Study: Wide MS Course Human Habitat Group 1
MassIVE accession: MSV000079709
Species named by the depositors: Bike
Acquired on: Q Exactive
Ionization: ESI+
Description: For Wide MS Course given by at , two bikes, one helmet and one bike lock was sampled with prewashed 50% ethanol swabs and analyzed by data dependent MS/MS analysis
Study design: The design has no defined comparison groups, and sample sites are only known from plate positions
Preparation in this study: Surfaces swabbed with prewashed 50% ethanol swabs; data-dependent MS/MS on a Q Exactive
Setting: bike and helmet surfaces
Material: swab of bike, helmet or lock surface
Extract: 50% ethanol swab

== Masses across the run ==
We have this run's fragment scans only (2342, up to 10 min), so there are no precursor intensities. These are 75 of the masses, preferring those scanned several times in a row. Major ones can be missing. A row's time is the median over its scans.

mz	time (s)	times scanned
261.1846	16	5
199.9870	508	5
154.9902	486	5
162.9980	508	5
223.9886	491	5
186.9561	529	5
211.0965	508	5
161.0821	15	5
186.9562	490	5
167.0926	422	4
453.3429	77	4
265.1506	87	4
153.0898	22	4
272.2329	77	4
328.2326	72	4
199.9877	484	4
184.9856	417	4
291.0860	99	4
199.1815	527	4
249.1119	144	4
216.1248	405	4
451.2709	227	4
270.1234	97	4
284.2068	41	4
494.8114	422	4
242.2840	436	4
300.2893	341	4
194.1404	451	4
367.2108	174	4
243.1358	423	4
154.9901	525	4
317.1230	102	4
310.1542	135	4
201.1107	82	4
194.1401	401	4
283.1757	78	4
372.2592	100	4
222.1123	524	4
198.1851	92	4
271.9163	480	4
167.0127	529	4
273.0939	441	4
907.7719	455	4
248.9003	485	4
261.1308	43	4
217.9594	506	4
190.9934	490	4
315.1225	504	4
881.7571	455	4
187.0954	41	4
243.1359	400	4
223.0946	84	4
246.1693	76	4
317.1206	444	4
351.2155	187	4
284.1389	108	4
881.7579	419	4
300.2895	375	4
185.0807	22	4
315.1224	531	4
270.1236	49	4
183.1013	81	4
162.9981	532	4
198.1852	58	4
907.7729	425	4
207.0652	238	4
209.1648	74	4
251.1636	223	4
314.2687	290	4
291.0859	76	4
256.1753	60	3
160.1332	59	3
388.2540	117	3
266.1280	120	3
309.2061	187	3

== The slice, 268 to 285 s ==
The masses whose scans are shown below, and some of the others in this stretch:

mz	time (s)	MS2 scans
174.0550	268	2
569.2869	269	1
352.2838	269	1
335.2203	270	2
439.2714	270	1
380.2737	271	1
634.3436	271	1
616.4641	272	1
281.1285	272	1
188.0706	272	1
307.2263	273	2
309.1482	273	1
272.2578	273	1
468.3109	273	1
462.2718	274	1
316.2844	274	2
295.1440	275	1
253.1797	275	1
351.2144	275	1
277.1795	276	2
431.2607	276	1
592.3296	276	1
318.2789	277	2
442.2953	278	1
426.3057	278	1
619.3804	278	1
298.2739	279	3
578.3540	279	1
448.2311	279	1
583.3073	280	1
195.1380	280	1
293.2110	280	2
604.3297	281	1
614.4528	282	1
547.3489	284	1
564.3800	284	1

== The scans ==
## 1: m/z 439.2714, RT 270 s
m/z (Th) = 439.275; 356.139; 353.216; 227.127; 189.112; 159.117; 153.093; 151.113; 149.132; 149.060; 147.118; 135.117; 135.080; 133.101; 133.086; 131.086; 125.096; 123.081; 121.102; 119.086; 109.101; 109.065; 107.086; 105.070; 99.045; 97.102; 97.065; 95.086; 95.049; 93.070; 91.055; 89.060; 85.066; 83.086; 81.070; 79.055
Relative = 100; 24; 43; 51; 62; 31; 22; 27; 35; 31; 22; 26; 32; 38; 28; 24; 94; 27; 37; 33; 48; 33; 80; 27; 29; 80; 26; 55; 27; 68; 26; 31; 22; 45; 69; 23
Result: Ranked ion formulas (unconfirmed): C21H43O7S+ 0.74. If right, neutral C21H42O7S, [M+H]+. Assuming C21H43O7S+: peaks explained: 353.216 C20H33O3S+, 227.127 C12H19O4+, 189.112 C9H17O4+, 159.117 C12H15+, 149.132 C11H17+, 149.060 C9H9O2+, 135.117 C10H15+, 135.080 C9H11O+, 133.101 C10H13+, 133.086 C6H13O3+, 131.086 C10H11+, 125.096 C8H13O+, 123.081 C8H11O+, 119.086 C9H11+, 109.101 C8H13+, 109.065 C7H9O+, 107.086 C8H11+, 105.070 C8H9+, 99.045 C5H7O2+, 97.102 C7H13+, 97.065 C6H9O+, 95.086 C7H11+, 95.049 C6H7O+, 93.070 C7H9+, 91.055 C7H7+, 89.060 C4H9O2+, 83.086 C6H11+, 81.070 C6H9+. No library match.

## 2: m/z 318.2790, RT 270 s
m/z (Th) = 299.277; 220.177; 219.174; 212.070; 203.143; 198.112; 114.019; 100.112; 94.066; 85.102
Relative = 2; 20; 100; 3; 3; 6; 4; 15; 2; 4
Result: Ion formula C21H36NO+; adduct and structure open.
Annotated peaks: 85.102 C6H13+ | 100.112 C6H14N+ | 219.174 C15H23O+

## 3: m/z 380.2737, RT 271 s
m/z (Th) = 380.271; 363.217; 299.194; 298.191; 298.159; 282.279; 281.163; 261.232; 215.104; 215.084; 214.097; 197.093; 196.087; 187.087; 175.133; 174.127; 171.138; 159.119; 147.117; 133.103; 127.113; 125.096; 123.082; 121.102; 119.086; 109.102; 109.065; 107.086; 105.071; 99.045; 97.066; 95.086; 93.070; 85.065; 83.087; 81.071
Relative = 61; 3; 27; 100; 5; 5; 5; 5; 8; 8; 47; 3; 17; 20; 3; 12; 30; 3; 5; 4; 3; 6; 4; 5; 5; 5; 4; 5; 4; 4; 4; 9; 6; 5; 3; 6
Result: Low-mass fragments fit 174.127 C12H16N+, 125.096 C8H13O+, 119.086 C9H11+, 95.086 C7H11+, 93.070 C7H9+, 81.071 C6H9+. No formula scored well. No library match.

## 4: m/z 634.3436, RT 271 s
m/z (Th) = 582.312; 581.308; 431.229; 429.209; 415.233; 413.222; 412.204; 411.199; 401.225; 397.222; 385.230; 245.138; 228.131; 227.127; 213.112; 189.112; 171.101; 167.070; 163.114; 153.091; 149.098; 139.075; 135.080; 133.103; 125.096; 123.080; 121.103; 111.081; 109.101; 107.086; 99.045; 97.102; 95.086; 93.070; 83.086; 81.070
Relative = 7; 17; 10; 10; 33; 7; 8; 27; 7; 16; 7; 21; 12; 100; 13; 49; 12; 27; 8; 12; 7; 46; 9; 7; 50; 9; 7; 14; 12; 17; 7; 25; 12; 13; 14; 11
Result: Ion formula probably C30H52NO13+.
Annotated peaks: 81.070 C6H9+ | 83.086 C6H11+ | 93.070 C7H9+ | 95.086 C7H11+ | 97.102 C7H13+ | 107.086 C8H11+ | 109.101 C8H13+ | 111.081 C7H11O+ | 123.080 C8H11O+ | 125.096 C8H13O+ | 135.080 C9H11O+ | 139.075 C8H11O2+ | 153.091 C9H13O2+ | 167.070 C9H11O3+ | 171.101 C9H15O3+ | 189.112 C9H17O4+ | 213.112 C11H17O4+ | 227.127 C12H19O4+ | 245.138 C12H21O5+ | 397.222 C21H33O7+ | 415.233 C21H35O8+ | 431.229 C21H35O9+

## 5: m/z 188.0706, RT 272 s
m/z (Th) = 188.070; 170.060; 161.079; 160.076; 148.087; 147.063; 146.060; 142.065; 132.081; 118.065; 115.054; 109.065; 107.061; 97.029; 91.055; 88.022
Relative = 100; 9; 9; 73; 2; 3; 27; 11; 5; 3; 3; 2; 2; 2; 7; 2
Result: Ion formula C11H10NO2+; adduct and structure open.
Annotated peaks: 91.055 C7H7+ | 132.081 C9H10N+ | 142.065 C10H8N+ | 146.060 C9H8NO+ | 160.076 C10H10NO+ | 170.060 C11H8NO+ | 188.070 precursor

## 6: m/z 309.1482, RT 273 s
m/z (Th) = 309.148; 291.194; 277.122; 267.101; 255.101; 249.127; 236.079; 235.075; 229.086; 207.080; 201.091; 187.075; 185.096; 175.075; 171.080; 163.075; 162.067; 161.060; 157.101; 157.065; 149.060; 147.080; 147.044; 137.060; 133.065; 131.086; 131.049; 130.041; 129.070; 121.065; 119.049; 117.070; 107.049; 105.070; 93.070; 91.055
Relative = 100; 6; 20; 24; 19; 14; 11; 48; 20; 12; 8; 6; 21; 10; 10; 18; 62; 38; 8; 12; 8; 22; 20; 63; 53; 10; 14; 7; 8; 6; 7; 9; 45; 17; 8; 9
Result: Ion formula C20H21O3+; adduct and structure open.
Annotated peaks: 91.055 C7H7+ | 93.070 C7H9+ | 105.070 C8H9+ | 107.049 C7H7O+ | 117.070 C9H9+ | 119.049 C8H7O+ | 121.065 C8H9O+ | 129.070 C10H9+ | 130.041 C9H6O+• | 131.049 C9H7O+ | 131.086 C10H11+ | 133.065 C9H9O+ | 137.060 C8H9O2+ | 147.044 C9H7O2+ | 147.080 C10H11O+ | 149.060 C9H9O2+ | 157.065 C11H9O+ | 157.101 C12H13+ | 161.060 C10H9O2+ | 162.067 C10H10O2+• | 163.075 C10H11O2+ | 171.080 C12H11O+ | 175.075 C11H11O2+ | 185.096 C13H13O+ | 187.075 C12H11O2+ | 201.091 C13H13O2+ | 207.080 C15H11O+ | 229.086 C14H13O3+ | 235.075 C16H11O2+ | 249.127 C18H17O+ | 255.101 C16H15O3+ | 267.101 C17H15O3+ | 277.122 C19H17O2+ | 309.148 precursor

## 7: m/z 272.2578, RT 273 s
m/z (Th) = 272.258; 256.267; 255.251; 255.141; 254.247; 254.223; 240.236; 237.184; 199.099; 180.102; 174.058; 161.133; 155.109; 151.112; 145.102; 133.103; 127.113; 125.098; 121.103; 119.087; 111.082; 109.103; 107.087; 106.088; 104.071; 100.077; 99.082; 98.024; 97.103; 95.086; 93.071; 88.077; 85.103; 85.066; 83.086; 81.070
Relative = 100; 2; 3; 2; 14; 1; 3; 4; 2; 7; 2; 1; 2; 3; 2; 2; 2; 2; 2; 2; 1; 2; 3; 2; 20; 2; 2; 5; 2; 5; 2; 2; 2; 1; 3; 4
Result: Ion formula C16H34NO2+; adduct and structure open.

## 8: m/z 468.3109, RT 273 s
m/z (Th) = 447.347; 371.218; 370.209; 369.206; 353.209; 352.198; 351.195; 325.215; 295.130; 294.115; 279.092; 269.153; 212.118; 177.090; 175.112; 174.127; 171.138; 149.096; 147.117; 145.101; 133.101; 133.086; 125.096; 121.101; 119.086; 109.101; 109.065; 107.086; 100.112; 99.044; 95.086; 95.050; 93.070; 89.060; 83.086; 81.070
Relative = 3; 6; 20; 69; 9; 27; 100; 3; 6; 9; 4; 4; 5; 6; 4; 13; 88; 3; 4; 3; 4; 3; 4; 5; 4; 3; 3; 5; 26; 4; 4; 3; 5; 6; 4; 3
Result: Ion formula probably C29H42NO4+.
Annotated peaks: 83.086 C6H11+ | 93.070 C7H9+ | 95.086 C7H11+ | 99.044 C5H7O2+ | 100.112 C6H14N+ | 107.086 C8H11+ | 147.117 C11H15+ | 171.138 C10H19O2+ | 174.127 C12H16N+ | 175.112 C12H15O+ | 177.090 C11H13O2+ | 351.195 C23H27O3+ | 369.206 C23H29O4+

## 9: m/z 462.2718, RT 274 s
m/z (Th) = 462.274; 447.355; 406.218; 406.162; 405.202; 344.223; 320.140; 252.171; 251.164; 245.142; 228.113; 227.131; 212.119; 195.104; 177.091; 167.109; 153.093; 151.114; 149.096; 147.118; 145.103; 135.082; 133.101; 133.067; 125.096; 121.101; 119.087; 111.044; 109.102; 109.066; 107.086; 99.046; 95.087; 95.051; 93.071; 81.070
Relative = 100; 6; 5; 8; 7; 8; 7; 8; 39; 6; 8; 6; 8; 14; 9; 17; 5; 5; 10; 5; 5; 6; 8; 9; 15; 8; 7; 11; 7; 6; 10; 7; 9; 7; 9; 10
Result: Low-mass fragments fit 149.096 C10H13O+, 133.101 C10H13+, 125.096 C8H13O+, 111.044 C6H7O2+, 109.102 C8H13+, 107.086 C8H11+, 81.070 C6H9+. No formula scored well. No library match.

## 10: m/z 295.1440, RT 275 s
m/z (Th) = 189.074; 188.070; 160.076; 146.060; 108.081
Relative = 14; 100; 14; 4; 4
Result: C18H19N2O2+; most likely C18H18N2O2 as [M+H]+. No structure assigned.
Annotated peaks: 108.081 C7H10N+ | 146.060 C9H8NO+ | 160.076 C10H10NO+ | 188.070 C11H10NO2+

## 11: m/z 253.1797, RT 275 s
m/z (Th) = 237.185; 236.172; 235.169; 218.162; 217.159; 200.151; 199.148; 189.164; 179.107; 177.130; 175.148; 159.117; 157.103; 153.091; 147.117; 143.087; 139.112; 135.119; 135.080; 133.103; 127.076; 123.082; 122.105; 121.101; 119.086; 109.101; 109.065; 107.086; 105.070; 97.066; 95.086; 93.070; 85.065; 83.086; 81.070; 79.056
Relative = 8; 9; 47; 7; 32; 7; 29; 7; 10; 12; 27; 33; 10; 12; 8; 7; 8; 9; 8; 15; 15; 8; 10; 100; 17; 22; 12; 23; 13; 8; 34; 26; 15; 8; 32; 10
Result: C15H25O3+; most likely C15H24O3 as [M+H]+. No structure assigned.
Annotated peaks: 81.070 C6H9+ | 83.086 C6H11+ | 85.065 C5H9O+ | 93.070 C7H9+ | 95.086 C7H11+ | 105.070 C8H9+ | 107.086 C8H11+ | 109.065 C7H9O+ | 109.101 C8H13+ | 119.086 C9H11+ | 127.076 C7H11O2+ | 135.080 C9H11O+ | 139.112 C9H15O+ | 147.117 C11H15+ | 153.091 C9H13O2+ | 159.117 C12H15+ | 175.148 C13H19+ | 179.107 C11H15O2+ | 189.164 C14H21+ | 199.148 C15H19+ | 217.159 C15H21O+ | 235.169 C15H23O2+
Candidates for C15H24O3 [M+H]+, with the chance of each: tricinonoic acid, C=C(C=CC(CCC(C)=O)C(C)C)CCC(=O)O 15% | 7-methylidene-10-oxo-4-propan-2-ylundec-5-enoic acid, C=C(C=CC(CCC(=O)O)C(C)C)CCC(C)=O 8% | other 77%

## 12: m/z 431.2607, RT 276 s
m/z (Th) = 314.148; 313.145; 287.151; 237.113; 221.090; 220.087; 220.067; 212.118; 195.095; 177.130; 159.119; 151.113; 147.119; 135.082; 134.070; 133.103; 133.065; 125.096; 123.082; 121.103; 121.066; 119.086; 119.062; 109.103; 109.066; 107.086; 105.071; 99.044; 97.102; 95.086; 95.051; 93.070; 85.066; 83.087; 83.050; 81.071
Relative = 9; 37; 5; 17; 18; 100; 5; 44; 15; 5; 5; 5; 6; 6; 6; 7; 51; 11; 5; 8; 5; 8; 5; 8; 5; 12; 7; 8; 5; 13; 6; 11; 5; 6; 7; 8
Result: Low-mass fragments fit 125.096 C8H13O+, 119.086 C9H11+, 107.086 C8H11+, 99.044 C5H7O2+, 95.086 C7H11+, 93.070 C7H9+, 83.050 C5H7O+. No formula scored well. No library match.

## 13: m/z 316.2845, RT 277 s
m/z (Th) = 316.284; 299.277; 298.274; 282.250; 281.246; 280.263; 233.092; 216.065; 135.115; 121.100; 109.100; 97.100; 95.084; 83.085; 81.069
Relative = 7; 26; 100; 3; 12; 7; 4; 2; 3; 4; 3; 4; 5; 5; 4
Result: C18H38NO3+; most likely C18H37NO3 as [M+H]+. No structure assigned.
Annotated peaks: 280.263 C18H34NO+ | 298.274 C18H36NO2+ | 316.284 precursor

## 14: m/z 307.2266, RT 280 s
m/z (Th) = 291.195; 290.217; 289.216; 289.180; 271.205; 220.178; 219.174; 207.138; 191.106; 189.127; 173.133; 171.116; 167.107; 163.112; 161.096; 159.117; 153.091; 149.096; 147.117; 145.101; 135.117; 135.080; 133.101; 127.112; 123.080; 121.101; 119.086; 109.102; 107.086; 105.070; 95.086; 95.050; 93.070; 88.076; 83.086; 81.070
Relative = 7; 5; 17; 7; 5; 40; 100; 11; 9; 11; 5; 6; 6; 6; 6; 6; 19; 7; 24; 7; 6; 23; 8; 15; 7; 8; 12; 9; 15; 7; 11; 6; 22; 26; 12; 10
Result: C19H31O3+; most likely C19H30O3 as [M+H]+. No structure assigned.
Annotated peaks: 81.070 C6H9+ | 83.086 C6H11+ | 93.070 C7H9+ | 95.050 C6H7O+ | 95.086 C7H11+ | 105.070 C8H9+ | 107.086 C8H11+ | 109.102 C8H13+ | 119.086 C9H11+ | 123.080 C8H11O+ | 127.112 C8H15O+ | 133.101 C10H13+ | 135.080 C9H11O+ | 135.117 C10H15+ | 145.101 C11H13+ | 147.117 C11H15+ | 149.096 C10H13O+ | 153.091 C9H13O2+ | 159.117 C12H15+ | 161.096 C11H13O+ | 163.112 C11H15O+ | 167.107 C10H15O2+ | 173.133 C13H17+ | 189.127 C13H17O+ | 191.106 C12H15O2+ | 207.138 C13H19O2+ | 219.174 C15H23O+ | 271.205 C19H27O+ | 289.216 C19H29O2+ | 291.195 C18H27O3+
Candidates for C19H30O3 [M+H]+, with the chance of each: CC1(C(=O)O)CCCC2(C)C3CCC4(O)CCC3(CCC12)C4 5% | CC1CCC2C(=C1CO)CCC1C(C)(C(=O)O)CCCC21C 4% | C=C1CC2CCC3C(C)(C(=O)O)CCCC3(C)C2CCC1O 4% | CC1(O)CCCC2(C)C1CCC13CC(CCC12)C(C(=O)O)C3 3% | other 84%

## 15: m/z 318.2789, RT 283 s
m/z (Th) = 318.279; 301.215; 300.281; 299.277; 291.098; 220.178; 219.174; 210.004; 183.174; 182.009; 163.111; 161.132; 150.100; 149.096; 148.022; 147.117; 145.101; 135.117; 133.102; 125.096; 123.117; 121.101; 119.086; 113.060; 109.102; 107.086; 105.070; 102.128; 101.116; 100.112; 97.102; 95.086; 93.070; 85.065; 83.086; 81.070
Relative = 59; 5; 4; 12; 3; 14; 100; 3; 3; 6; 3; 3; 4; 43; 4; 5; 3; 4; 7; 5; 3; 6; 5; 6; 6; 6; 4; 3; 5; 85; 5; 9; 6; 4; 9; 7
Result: Ion formula C21H36NO+; adduct and structure open.
Annotated peaks: 81.070 C6H9+ | 83.086 C6H11+ | 93.070 C7H9+ | 95.086 C7H11+ | 97.102 C7H13+ | 100.112 C6H14N+ | 105.070 C8H9+ | 107.086 C8H11+ | 109.102 C8H13+ | 119.086 C9H11+ | 125.096 C8H13O+ | 133.102 C10H13+ | 135.117 C10H15+ | 147.117 C11H15+ | 149.096 C10H13O+ | 219.174 C15H23O+ | 318.279 precursor

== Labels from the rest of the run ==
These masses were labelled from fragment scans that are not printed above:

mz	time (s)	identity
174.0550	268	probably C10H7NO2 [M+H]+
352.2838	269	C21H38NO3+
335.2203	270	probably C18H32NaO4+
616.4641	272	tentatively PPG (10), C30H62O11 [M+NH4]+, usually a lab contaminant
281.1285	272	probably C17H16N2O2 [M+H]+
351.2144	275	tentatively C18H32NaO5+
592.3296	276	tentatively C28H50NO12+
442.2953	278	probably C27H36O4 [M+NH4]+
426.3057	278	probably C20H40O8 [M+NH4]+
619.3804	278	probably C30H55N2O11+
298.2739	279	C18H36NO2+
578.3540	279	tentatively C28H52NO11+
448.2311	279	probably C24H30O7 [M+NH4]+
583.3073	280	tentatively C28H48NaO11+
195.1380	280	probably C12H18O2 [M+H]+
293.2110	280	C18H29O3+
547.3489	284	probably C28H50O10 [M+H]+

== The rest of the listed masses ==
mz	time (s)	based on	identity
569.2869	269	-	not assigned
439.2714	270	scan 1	not assigned
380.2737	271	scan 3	not assigned
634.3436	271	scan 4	tentatively C30H52NO13+
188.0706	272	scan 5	C11H10NO2+
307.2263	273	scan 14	probably C19H30O3 [M+H]+
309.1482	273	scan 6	C20H21O3+
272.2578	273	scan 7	probably C16H34NO2+
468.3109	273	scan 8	tentatively C29H42NO4+
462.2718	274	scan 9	not assigned
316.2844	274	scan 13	probably C18H37NO3 [M+H]+
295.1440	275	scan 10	probably C18H18N2O2 [M+H]+
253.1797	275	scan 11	probably C15H24O3 [M+H]+
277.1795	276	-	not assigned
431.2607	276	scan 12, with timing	probably [M+Na]+ of the molecule that gives 426.3057 (C20H40O8)
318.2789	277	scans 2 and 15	C21H36NO+
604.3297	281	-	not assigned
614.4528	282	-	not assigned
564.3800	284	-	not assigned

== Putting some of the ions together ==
- At 278 s, 2 masses probably come from one molecule, C20H40O8: 426.3057 [M+NH4]+ and 431.2607 [M+Na]+.